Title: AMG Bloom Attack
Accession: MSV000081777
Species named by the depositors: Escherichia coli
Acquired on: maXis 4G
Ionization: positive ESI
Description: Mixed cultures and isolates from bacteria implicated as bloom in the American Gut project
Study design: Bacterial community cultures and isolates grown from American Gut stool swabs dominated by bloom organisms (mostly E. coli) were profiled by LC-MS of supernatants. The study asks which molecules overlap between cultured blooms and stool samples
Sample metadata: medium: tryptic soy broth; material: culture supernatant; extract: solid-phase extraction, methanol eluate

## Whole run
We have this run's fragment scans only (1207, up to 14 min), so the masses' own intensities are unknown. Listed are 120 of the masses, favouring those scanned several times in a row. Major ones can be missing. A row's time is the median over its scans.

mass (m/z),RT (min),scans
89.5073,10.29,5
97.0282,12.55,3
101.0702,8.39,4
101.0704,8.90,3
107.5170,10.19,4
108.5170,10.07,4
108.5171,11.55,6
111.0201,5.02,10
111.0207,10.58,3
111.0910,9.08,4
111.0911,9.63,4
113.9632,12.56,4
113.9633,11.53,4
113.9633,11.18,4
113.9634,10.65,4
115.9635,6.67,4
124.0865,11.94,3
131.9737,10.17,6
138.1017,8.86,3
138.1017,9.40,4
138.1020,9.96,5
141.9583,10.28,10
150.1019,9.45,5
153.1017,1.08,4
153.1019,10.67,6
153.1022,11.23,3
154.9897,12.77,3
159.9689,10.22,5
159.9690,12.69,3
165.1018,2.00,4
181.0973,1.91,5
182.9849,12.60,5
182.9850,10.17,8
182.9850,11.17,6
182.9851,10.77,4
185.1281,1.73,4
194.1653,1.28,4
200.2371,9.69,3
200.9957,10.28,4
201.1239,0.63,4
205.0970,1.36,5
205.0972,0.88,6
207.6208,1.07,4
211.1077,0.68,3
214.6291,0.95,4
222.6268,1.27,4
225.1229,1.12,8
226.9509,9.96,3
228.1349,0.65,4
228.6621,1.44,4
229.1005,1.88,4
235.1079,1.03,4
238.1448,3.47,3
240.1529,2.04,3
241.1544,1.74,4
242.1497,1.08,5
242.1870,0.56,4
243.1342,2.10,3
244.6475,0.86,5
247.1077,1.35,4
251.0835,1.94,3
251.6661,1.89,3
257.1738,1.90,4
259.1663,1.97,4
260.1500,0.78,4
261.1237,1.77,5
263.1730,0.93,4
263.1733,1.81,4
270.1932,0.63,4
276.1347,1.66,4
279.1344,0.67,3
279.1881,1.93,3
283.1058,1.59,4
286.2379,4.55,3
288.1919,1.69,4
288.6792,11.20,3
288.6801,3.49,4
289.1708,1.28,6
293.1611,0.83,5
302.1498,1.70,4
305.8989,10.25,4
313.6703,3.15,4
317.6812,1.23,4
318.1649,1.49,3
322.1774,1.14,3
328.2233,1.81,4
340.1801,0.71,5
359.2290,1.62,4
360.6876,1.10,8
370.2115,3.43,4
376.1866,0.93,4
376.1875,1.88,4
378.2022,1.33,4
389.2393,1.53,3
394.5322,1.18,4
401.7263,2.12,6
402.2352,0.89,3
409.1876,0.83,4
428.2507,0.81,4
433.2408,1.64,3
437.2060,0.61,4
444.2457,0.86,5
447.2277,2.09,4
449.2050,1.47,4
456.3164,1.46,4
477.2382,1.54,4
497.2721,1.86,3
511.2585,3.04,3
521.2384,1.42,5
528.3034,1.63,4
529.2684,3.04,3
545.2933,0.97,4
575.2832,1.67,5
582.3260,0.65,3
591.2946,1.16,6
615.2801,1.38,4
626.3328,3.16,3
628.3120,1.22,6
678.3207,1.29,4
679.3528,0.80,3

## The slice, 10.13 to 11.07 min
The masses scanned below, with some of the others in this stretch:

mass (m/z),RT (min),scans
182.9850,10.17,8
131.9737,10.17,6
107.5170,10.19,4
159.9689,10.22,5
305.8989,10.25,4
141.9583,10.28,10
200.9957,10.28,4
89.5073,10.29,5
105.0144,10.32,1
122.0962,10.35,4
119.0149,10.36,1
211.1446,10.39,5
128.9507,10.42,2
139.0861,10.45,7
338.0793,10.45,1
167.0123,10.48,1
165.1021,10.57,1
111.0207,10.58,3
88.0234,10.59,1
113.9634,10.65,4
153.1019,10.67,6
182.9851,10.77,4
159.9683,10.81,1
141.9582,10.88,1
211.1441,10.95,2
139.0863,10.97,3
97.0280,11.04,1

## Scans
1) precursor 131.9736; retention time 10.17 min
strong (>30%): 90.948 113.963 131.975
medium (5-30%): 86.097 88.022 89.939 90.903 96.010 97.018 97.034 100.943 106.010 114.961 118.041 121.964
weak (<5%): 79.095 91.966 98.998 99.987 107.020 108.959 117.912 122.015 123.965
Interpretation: Reads as inorganic or metal-containing ion.

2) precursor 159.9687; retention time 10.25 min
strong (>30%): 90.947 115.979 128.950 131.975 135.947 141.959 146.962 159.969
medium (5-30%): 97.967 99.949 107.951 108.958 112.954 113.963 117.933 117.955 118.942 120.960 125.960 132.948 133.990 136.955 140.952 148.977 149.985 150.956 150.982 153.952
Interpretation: Reads as inorganic or metal-containing ion.

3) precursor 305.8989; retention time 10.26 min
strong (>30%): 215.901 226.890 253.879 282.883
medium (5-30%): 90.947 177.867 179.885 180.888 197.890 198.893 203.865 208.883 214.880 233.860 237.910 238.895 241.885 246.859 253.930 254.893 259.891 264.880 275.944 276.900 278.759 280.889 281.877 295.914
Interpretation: Reads as inorganic or metal-containing ion.

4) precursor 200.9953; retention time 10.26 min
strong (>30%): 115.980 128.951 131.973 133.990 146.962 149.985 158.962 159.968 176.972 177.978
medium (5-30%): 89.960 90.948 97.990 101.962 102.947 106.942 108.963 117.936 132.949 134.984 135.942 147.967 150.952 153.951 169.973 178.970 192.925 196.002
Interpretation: Reads as inorganic or metal-containing ion. A better scan would help confirm this.

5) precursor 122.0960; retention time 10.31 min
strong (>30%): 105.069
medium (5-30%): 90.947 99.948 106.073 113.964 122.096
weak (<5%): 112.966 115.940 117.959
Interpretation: Composition C8H12N+; not identified further. A better scan would help confirm this.
Peak formulas, by exact mass: 122.096 precursor; 105.069 C8H9+

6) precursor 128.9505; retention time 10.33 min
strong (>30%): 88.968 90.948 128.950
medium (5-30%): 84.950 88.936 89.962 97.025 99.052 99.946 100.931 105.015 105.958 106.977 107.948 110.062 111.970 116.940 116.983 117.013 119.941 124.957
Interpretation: Tentative composition C2H3Cl2O2+. A better scan would help confirm this. Some main peaks are unassigned, so the spectrum may be mixed.

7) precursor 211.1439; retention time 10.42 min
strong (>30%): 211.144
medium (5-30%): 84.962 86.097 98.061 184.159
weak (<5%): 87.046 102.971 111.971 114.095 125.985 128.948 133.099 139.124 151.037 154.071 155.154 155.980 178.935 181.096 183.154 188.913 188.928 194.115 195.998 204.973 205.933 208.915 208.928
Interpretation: Tentative composition C11H19N2O2+.

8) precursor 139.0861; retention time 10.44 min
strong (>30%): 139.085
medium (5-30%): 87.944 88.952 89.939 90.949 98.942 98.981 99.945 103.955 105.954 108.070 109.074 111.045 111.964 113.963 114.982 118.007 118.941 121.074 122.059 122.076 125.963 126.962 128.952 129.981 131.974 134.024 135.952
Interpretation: Tentative composition C7H11N2O+.

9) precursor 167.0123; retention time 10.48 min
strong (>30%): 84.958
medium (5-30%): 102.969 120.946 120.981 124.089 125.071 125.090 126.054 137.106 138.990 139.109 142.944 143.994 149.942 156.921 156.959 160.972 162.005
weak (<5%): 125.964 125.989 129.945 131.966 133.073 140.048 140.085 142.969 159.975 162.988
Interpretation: Likely calcium adduct ion: CaC5H7N2O2+.

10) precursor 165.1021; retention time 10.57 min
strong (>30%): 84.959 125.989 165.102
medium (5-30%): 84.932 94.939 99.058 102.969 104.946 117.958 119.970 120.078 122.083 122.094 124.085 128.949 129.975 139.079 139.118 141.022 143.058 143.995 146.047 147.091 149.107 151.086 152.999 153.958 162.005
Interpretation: Tentative composition C9H13N2O+. Some main peaks are unassigned, so the spectrum may be mixed.

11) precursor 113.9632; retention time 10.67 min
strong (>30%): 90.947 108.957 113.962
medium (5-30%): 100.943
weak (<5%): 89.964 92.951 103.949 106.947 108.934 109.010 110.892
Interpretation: Reads as inorganic or metal-containing ion.

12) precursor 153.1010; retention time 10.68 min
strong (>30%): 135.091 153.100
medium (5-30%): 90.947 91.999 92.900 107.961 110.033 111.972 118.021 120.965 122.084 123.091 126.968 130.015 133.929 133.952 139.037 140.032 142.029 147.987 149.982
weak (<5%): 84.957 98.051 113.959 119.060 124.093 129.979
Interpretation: Tentative composition C8H13N2O+. A better scan would help confirm this.

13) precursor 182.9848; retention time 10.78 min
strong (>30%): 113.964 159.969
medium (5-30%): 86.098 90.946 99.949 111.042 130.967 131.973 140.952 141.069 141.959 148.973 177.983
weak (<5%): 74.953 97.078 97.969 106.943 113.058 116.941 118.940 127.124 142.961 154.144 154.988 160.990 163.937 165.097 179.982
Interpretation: Reads as inorganic or metal-containing ion. A better scan would help confirm this.

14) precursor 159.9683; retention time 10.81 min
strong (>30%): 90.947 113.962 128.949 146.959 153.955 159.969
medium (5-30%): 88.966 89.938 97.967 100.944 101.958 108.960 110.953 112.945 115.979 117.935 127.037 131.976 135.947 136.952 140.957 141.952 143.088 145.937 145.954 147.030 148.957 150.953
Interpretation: Reads as inorganic or metal-containing ion.

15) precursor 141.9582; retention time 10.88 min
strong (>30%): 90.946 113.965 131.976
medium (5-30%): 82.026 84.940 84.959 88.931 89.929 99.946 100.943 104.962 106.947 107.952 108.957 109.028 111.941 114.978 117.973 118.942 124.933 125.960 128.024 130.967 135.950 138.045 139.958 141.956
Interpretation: Reads as inorganic or metal-containing ion. A better scan would help confirm this.

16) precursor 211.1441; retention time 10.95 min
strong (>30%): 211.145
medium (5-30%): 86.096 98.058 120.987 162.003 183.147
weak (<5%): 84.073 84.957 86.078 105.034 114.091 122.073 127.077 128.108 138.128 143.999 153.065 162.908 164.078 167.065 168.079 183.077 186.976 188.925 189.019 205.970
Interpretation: Likely formula C11H18N2O2 ([M+H]+, ion C11H19N2O2+).

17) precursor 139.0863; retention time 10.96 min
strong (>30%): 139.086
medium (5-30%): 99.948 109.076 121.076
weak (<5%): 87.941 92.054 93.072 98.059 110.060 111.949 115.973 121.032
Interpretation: Likely formula C7H10N2O ([M+H]+, ion C7H11N2O+).
Structure candidates for C7H10N2O [M+H]+, most likely first: [1-(1H-imidazol-5-yl)cyclopropyl]methanol, OCC1(c2cnc[nH]2)CC1 (14%); 3-(2-methyl-1H-imidazol-5-yl)prop-2-en-1-ol, Cc1ncc(C=CCO)[nH]1 (9%); [2-(methylamino)-3-pyridinyl]methanol, CNc1ncccc1CO (4%); something else (73%)
Peak formulas, by exact mass: 139.086 precursor; 121.076 C7H9N2+; 110.060 C6H8NO+; 109.076 C6H9N2+; 98.059 C5H8NO+

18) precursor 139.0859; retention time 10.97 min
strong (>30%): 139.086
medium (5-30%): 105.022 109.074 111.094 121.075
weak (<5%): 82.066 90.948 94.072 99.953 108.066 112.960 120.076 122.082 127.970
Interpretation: Composition C7H11N2O+; not identified further. A better scan would help confirm this.

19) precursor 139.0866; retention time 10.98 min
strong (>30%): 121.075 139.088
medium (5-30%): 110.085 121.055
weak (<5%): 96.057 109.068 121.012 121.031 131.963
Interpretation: Likely formula C7H10N2O ([M+H]+, ion C7H11N2O+).
Structure candidates for C7H10N2O [M+H]+, most likely first: (4-amino-5-methyl-3-pyridinyl)methanol, Cc1cncc(CO)c1N (12%); (5-cyclopropyl-1H-imidazol-2-yl)methanol, OCc1ncc(C2CC2)[nH]1 (7%); (2-cyclopropyl-1H-imidazol-5-yl)methanol, OCc1cnc(C2CC2)[nH]1 (6%); something else (75%)
Peak formulas, by exact mass: 139.088 precursor; 121.075 C7H9N2+

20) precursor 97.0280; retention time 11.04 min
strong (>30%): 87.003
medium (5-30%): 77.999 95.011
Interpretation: Tentative composition C5H5O2+. A better scan would help confirm this.

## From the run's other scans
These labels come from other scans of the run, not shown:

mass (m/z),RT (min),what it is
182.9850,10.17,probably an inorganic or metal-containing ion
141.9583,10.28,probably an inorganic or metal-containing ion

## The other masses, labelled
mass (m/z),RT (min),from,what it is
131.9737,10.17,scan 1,probably an inorganic or metal-containing ion
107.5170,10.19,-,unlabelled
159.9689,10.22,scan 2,probably an inorganic or metal-containing ion
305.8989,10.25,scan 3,probably an inorganic or metal-containing ion
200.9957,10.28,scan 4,probably an inorganic or metal-containing ion
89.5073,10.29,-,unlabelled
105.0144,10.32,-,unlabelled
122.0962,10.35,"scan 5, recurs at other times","probably C8H12N+ (perhaps background, or a peak's tail)"
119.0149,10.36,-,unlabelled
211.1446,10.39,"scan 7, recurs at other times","tentatively C11H19N2O2+ (perhaps background, or a peak's tail)"
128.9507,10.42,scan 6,tentatively C2H3Cl2O2+ (the spectrum may be mixed)
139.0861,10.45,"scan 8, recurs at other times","tentatively C7H11N2O+ (perhaps background, or a peak's tail)"
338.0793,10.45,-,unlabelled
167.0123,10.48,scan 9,probably a calcium adduct ion
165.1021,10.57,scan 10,tentatively C9H13N2O+ (the spectrum may be mixed)
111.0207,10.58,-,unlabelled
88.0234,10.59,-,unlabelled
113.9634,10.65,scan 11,probably an inorganic or metal-containing ion
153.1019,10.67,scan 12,tentatively C8H13N2O+
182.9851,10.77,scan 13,probably an inorganic or metal-containing ion
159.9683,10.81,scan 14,probably an inorganic or metal-containing ion
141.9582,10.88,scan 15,probably an inorganic or metal-containing ion
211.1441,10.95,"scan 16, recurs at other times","probably C11H18N2O2 [M+H]+ (perhaps background, or a peak's tail)"
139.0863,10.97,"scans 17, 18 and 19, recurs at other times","probably C7H10N2O [M+H]+ (perhaps background, or a peak's tail)"
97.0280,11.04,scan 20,tentatively C5H5O2+